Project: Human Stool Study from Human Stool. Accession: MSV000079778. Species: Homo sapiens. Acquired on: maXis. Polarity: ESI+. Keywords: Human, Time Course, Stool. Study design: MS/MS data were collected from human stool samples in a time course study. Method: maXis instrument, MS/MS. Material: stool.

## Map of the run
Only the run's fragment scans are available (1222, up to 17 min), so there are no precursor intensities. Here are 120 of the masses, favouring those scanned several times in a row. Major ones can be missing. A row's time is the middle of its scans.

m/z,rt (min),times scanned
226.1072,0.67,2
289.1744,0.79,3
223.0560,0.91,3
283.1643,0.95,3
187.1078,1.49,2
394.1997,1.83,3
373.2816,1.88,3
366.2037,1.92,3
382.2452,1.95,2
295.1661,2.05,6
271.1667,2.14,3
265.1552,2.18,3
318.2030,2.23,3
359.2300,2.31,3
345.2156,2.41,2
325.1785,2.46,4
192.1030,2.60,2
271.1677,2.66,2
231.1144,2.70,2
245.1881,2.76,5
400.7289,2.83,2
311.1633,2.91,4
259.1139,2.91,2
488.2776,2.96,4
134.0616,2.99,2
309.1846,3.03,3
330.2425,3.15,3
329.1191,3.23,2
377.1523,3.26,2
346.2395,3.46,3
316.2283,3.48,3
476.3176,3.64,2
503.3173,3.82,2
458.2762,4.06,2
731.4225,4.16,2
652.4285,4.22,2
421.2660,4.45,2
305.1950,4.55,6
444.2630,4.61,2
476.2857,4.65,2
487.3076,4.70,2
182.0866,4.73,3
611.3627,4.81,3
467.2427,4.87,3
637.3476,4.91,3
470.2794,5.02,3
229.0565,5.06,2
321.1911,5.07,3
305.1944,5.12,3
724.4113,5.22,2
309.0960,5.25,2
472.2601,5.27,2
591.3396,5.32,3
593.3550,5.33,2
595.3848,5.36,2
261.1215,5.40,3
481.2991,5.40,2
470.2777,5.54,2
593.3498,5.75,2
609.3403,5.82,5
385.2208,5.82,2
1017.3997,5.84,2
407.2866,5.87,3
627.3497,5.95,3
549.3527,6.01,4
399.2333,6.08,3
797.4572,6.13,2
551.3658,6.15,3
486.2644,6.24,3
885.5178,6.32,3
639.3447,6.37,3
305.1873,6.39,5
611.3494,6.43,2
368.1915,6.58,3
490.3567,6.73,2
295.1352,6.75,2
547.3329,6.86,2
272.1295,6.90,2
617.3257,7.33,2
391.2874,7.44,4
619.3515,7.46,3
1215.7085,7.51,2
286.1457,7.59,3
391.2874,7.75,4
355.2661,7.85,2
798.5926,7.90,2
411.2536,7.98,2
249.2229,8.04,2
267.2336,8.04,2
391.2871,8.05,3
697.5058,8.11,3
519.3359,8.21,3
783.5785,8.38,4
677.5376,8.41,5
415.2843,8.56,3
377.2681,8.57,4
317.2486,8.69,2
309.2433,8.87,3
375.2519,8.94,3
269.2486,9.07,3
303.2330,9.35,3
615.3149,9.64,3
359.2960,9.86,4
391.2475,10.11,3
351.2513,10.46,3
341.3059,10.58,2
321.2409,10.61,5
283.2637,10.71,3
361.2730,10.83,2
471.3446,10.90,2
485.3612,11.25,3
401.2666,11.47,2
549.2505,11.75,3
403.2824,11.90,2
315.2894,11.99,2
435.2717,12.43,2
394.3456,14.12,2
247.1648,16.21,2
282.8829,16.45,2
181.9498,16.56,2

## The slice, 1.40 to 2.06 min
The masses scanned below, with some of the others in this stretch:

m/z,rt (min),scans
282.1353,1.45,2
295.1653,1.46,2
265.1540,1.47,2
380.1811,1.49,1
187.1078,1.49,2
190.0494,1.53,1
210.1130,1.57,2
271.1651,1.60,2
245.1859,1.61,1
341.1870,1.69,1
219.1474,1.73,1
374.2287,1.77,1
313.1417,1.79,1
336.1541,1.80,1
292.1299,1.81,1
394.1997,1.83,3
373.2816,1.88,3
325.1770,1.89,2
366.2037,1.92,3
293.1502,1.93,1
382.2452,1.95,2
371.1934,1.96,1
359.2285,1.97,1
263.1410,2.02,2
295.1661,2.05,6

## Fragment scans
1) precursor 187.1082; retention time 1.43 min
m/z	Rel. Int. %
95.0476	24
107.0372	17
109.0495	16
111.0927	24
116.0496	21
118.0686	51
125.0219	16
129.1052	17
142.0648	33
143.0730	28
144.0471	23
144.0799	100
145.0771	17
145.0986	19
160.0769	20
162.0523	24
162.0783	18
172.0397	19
Best ion formula, uncertain: C8H15N2O3+. Some main peaks are unassigned, so the spectrum may be mixed.

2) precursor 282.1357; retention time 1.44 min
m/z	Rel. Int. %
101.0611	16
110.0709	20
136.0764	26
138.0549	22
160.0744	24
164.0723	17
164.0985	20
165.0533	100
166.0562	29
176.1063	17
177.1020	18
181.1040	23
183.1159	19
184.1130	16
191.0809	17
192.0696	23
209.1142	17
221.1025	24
Best ion formula, uncertain: C14H20NO5+. This scan alone may not settle the call.

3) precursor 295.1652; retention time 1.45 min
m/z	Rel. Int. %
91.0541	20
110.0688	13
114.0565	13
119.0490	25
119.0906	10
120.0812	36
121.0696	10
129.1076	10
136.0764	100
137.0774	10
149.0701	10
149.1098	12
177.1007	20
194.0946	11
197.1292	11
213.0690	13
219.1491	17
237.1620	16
Ion C15H23N2O4+, likely [M+H]+ of C15H22N2O4; structure open. Estimated probability 0.80. Class: Carboxylic acids and derivatives.
Assigned peaks: 91.0541: C7H7+; 119.0490: C8H7O+ loss of C7H16N2O3; 120.0812: C8H10N+ loss of C7H13NO4; 136.0764: C8H10NO+ loss of C7H13NO3; 149.0701: C8H9N2O+ loss of C7H14O3; 194.0946: C11H14O3+•; 197.1292: C10H17N2O2+ loss of C5H6O2; 219.1491: C13H19N2O+ loss of C2H4O3

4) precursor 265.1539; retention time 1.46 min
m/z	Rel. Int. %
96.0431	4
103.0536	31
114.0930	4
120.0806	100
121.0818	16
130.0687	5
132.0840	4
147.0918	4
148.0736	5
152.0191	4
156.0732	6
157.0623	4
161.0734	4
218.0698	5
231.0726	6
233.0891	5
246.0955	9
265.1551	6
Best ion formula, uncertain: C14H21N2O3+. Estimated probability 0.55. Class: Carboxylic acids and derivatives.
Assigned peaks: 103.0536: C8H7+ loss of C6H14N2O3; 120.0806: C8H10N+ loss of C6H11NO3; 265.1551: C14H21N2O3+ precursor

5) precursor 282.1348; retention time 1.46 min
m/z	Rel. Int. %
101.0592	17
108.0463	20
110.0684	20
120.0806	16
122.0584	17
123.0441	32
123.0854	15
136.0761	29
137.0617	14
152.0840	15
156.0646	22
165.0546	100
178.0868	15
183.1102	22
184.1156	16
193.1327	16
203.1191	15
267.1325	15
Ion C14H20NO5+, likely [M+H]+ of C14H19NO5; structure open.

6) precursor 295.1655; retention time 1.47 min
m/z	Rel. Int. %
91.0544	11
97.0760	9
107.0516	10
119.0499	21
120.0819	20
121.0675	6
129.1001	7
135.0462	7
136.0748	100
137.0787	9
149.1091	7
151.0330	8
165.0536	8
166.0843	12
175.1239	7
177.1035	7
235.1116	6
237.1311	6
Ion C15H23N2O4+, likely [M+H]+ of C15H22N2O4; structure open. Estimated probability 0.85. Class: Carboxylic acids and derivatives.
Assigned peaks: 91.0544: C7H7+; 97.0760: C5H9N2+ loss of C10H14O4; 119.0499: C8H7O+ loss of C7H16N2O3; 120.0819: C8H10N+ loss of C7H13NO4; 136.0748: C8H10NO+ loss of C7H13NO3; 165.0536: C9H9O3+ loss of C6H14N2O; 175.1239: C11H15N2+ loss of C4H8O4; 177.1035: C10H13N2O+ loss of C5H10O3

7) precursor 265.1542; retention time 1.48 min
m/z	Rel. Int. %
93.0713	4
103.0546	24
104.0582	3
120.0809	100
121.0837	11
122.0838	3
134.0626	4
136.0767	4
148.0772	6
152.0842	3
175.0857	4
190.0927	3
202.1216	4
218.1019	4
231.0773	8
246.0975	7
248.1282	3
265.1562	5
Ion C14H21N2O3+, likely [M+H]+ of C14H20N2O3; structure open. Estimated probability 0.83. Class: Carboxylic acids and derivatives.
Assigned peaks: 103.0546: C8H7+ loss of C6H14N2O3; 120.0809: C8H10N+ loss of C6H11NO3; 202.1216: C13H16NO+ loss of CH5NO2; 265.1562: C14H21N2O3+ precursor

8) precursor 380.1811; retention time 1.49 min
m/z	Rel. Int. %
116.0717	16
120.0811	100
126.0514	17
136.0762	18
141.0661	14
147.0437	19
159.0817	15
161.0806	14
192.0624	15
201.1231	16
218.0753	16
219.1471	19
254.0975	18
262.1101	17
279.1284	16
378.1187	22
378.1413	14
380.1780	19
Small ions: 120.0811 C8H10N+, 116.0717 C5H10NO2+. Possible markers: 120.0811 (phenylalanine immonium).

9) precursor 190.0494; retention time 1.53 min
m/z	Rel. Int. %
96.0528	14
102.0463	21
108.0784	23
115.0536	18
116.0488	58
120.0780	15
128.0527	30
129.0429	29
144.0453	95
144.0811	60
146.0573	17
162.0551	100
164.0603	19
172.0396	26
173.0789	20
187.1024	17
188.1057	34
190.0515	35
Best ion formula, uncertain: C10H8NO3+.

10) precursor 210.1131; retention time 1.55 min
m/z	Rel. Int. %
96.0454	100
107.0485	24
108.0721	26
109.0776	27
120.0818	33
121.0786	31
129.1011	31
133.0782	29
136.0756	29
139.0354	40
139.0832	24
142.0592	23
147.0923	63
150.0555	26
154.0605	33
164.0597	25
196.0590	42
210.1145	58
Small ions: 120.0818 C8H10N+, 96.0454 C5H6NO+. Possible markers: 120.0818 (phenylalanine immonium).

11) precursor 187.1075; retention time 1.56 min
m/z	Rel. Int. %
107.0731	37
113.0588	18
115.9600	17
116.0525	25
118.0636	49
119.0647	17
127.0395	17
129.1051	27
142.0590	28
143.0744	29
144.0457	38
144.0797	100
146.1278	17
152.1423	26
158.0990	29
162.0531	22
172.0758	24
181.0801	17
No confident match or formula.

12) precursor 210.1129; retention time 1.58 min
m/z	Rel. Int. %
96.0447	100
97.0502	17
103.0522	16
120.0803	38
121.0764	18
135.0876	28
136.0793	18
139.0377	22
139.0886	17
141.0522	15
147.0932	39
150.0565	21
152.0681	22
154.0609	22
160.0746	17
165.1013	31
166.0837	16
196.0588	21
Ion C11H16NO3+, likely [M+H]+ of C11H15NO3; structure open. Some main peaks are unassigned, so the spectrum may be mixed.

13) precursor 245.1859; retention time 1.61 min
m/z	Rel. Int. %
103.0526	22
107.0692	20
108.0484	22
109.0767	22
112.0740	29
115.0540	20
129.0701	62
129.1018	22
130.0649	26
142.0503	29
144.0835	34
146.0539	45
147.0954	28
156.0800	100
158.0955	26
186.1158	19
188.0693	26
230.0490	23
Small ions: 107.0692 C4H11O3+.

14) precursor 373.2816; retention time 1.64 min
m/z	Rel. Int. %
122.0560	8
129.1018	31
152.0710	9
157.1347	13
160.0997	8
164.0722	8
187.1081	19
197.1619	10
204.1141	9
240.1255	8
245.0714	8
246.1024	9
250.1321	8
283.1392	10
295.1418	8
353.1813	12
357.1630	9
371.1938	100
Small ions: 157.1347 C8H17N2O+.

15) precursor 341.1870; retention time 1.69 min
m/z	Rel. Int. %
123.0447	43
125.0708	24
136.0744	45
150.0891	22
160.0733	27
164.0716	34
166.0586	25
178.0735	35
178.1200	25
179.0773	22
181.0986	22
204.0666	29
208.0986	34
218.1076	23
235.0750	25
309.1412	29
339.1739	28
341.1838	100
Best ion formula, uncertain: C20H25N2O3+.

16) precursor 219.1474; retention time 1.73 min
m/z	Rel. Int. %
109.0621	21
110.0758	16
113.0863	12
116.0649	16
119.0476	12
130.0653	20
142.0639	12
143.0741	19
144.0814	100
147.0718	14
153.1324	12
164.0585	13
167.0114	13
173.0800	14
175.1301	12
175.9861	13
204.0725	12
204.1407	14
Small ions: 130.0653 C9H8N+. Possible markers: 130.0653 (indole methylene).

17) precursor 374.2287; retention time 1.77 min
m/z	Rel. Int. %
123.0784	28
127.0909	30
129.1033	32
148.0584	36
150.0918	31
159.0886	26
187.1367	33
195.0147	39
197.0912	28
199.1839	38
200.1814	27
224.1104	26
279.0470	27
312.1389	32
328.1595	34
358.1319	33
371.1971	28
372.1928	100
Small ions: 129.1033 C6H13N2O+.

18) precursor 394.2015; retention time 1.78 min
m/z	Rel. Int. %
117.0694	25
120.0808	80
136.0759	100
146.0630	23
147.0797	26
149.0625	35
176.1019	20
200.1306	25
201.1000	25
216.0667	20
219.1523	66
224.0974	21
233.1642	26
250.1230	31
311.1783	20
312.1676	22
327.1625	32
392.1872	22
Best ion formula, uncertain: C19H28N3O6+. This spectrum alone may not be enough to confirm it. Estimated probability 0.59.
Assigned peaks: 117.0694: C9H9+; 120.0808: C8H10N+; 136.0759: C8H10NO+; 147.0797: C10H11O+; 176.1019: C6H14N3O3+; 200.1306: C13H16N2+•; 216.0667: C12H10NO3+ loss of C7H18N2O3; 233.1642: C14H21N2O+ loss of C5H7NO5; 250.1230: C17H16NO+; 312.1676: C15H24N2O5+•
Candidates for C19H27N3O6 [M+H]+, with the chance of each: Val-Glu-Phe, CC(C)C(N)C(=O)NC(CCC(=O)O)C(=O)NC(Cc1ccccc1)C(=O)O (25%); Glu-Val-Phe, CC(C)C(NC(=O)C(N)CCC(=O)O)C(=O)NC(Cc1ccccc1)C(=O)O (10%); other (65%)

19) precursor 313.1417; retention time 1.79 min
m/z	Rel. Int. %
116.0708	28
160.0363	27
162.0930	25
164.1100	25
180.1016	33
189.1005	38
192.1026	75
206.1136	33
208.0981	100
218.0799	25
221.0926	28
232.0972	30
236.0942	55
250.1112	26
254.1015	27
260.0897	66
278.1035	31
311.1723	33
Neutral losses: H2O + NH3 to 278.1035. Small ions: 116.0708 C5H10NO2+.

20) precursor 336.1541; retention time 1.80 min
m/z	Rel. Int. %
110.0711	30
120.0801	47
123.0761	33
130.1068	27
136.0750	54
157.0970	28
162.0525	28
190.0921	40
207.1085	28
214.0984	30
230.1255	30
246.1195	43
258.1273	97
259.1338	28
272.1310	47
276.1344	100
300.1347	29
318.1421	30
Neutral losses: H2O to 318.1421.

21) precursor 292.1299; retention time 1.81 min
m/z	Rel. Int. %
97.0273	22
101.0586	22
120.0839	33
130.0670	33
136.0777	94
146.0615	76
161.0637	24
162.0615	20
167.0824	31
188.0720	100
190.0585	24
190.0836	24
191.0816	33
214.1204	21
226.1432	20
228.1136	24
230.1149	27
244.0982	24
Best ion formula, uncertain: C14H18N3O4+.

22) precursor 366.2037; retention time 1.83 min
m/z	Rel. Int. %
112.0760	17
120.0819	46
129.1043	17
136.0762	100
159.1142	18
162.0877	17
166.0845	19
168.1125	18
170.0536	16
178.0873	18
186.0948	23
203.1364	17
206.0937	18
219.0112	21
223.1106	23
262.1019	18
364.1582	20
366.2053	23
Best ion formula, uncertain: C18H28N3O5+. Estimated probability 0.78.
Assigned peaks: 112.0760: C6H10NO+; 120.0819: C8H10N+; 136.0762: C8H10NO+; 162.0877: C5H12N3O3+; 168.1125: C8H14N3O+ loss of C10H14O4; 178.0873: C10H12NO2+ loss of C8H16N2O3; 223.1106: C16H15O+; 366.2053: C18H28N3O5+ precursor
Candidates for C18H27N3O5 [M+H]+, with the chance of each: Tyr-Ala-Ile, CCC(C)C(NC(=O)C(C)NC(=O)C(N)Cc1ccc(O)cc1)C(=O)O (8%); Tyr-Leu-Ala, CC(C)CC(NC(=O)C(N)Cc1ccc(O)cc1)C(=O)NC(C)C(=O)O (7%); Tyr-Ile-Ala, CCC(C)C(NC(=O)C(N)Cc1ccc(O)cc1)C(=O)NC(C)C(=O)O (5%); Leu-Tyr-Ala, CC(C)CC(N)C(=O)NC(Cc1ccc(O)cc1)C(=O)NC(C)C(=O)O (5%); Tyr-Ala-Leu, CC(C)CC(NC(=O)C(C)NC(=O)C(N)Cc1ccc(O)cc1)C(=O)O (4%); other (71%)

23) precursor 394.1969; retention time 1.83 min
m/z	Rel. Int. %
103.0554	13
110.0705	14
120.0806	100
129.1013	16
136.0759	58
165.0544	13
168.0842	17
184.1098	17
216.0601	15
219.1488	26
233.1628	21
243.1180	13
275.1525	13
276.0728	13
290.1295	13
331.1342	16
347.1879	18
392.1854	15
Small ions: 120.0806 C8H10N+, 103.0554 C8H7+. Possible markers: 120.0806 (phenylalanine immonium).

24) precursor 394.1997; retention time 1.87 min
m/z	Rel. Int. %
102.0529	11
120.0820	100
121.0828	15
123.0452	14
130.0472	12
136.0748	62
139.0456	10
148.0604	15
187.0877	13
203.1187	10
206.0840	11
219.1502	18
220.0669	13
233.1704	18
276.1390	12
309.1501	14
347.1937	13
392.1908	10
Small ions: 123.0452 C7H7O2+, 120.0820 C8H10N+. Possible markers: 120.0820 (phenylalanine immonium).

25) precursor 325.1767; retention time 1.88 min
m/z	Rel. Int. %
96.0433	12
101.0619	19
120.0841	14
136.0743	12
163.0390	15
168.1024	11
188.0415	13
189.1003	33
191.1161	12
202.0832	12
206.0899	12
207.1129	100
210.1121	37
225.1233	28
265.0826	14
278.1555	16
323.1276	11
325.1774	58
Ranked ion formulas (unconfirmed): C16H25N2O5+, score 0.26.

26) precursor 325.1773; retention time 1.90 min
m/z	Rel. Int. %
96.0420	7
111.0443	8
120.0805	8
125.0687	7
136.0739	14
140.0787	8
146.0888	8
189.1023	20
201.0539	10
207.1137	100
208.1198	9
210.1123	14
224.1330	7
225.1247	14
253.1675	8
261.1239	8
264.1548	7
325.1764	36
Small ions: 120.0805 C8H10N+.

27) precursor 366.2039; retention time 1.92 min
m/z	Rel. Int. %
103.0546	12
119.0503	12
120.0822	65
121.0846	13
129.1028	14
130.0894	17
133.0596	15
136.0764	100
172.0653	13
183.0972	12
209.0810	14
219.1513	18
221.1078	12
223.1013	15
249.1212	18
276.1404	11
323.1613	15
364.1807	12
Best ion formula, uncertain: C18H28N3O5+. This scan alone may not settle the call. Estimated probability 0.87.
Assigned peaks: 103.0546: C8H7+; 119.0503: C8H7O+; 129.1028: C6H13N2O+; 136.0764: C8H10NO+; 183.0972: C5H15N2O5+ loss of C13H13N; 209.0810: C11H13O4+ loss of C7H15N3O; 221.1078: C15H13N2+; 323.1613: C16H23N2O5+ loss of C2H5N
Candidates for C18H27N3O5 [M+H]+, with the chance of each: Tyr-Ala-Leu, CC(C)CC(NC(=O)C(C)NC(=O)C(N)Cc1ccc(O)cc1)C(=O)O (12%); Tyr-Leu-Ala, CC(C)CC(NC(=O)C(N)Cc1ccc(O)cc1)C(=O)NC(C)C(=O)O (10%); Tyr-Ile-Ala, CCC(C)C(NC(=O)C(N)Cc1ccc(O)cc1)C(=O)NC(C)C(=O)O (5%); Leu-Tyr-Ala, CC(C)CC(N)C(=O)NC(Cc1ccc(O)cc1)C(=O)NC(C)C(=O)O (4%); Ile-Tyr-Ala, CCC(C)C(N)C(=O)NC(Cc1ccc(O)cc1)C(=O)NC(C)C(=O)O (4%); other (65%)

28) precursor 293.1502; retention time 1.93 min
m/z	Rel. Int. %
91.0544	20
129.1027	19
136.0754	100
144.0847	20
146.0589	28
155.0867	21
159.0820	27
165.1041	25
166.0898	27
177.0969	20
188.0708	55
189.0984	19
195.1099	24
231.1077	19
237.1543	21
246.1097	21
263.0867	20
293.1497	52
Best ion formula, uncertain: C15H21N2O4+.

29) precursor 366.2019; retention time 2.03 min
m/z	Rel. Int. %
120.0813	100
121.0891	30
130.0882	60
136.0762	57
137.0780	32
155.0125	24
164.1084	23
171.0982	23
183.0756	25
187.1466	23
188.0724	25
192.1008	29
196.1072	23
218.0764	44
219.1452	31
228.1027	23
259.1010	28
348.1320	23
Best ion formula, uncertain: C18H28N3O5+. This scan alone may not settle the call. Estimated probability 0.81.
Assigned peaks: 120.0813: C8H10N+; 121.0891: C8H11N+•; 136.0762: C8H10NO+; 183.0756: C8H11N2O3+ loss of C10H17NO2; 192.1008: C11H14NO2+ loss of C7H14N2O3; 196.1072: C9H14N3O2+ loss of C9H14O3; 218.0764: C7H12N3O5+ loss of C11H16
Candidates for C18H27N3O5 [M+H]+, with the chance of each: Tyr-Ala-Leu, CC(C)CC(NC(=O)C(C)NC(=O)C(N)Cc1ccc(O)cc1)C(=O)O (10%); Tyr-Leu-Ala, CC(C)CC(NC(=O)C(N)Cc1ccc(O)cc1)C(=O)NC(C)C(=O)O (9%); Tyr-Ile-Ala, CCC(C)C(NC(=O)C(N)Cc1ccc(O)cc1)C(=O)NC(C)C(=O)O (4%); Leu-Tyr-Ala, CC(C)CC(N)C(=O)NC(Cc1ccc(O)cc1)C(=O)NC(C)C(=O)O (4%); Ile-Tyr-Ala, CCC(C)C(N)C(=O)NC(Cc1ccc(O)cc1)C(=O)NC(C)C(=O)O (4%); other (69%)

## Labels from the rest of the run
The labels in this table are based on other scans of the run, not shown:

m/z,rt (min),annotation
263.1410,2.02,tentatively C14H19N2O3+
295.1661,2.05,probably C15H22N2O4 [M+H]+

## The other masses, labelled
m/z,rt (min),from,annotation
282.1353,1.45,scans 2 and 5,probably C14H19NO5 [M+H]+
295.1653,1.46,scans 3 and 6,probably C15H22N2O4 [M+H]+
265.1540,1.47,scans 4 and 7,probably C14H20N2O3 [M+H]+
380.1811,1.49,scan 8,unknown
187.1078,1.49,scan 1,tentatively C8H15N2O3+ (the spectrum may be mixed)
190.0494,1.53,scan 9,tentatively C10H8NO3+
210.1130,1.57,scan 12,probably C11H15NO3 [M+H]+ (the spectrum may be mixed)
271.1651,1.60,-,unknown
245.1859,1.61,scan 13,unknown
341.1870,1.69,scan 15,tentatively C20H25N2O3+
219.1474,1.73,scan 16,unknown
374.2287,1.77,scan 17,unknown
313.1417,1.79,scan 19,unknown
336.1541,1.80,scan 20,unknown
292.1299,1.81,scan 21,tentatively C14H18N3O4+
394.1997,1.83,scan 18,tentatively C19H28N3O6+
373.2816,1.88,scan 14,unknown
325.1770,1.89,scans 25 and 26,unknown
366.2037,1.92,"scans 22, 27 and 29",tentatively C18H28N3O5+
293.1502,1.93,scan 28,tentatively C15H21N2O4+
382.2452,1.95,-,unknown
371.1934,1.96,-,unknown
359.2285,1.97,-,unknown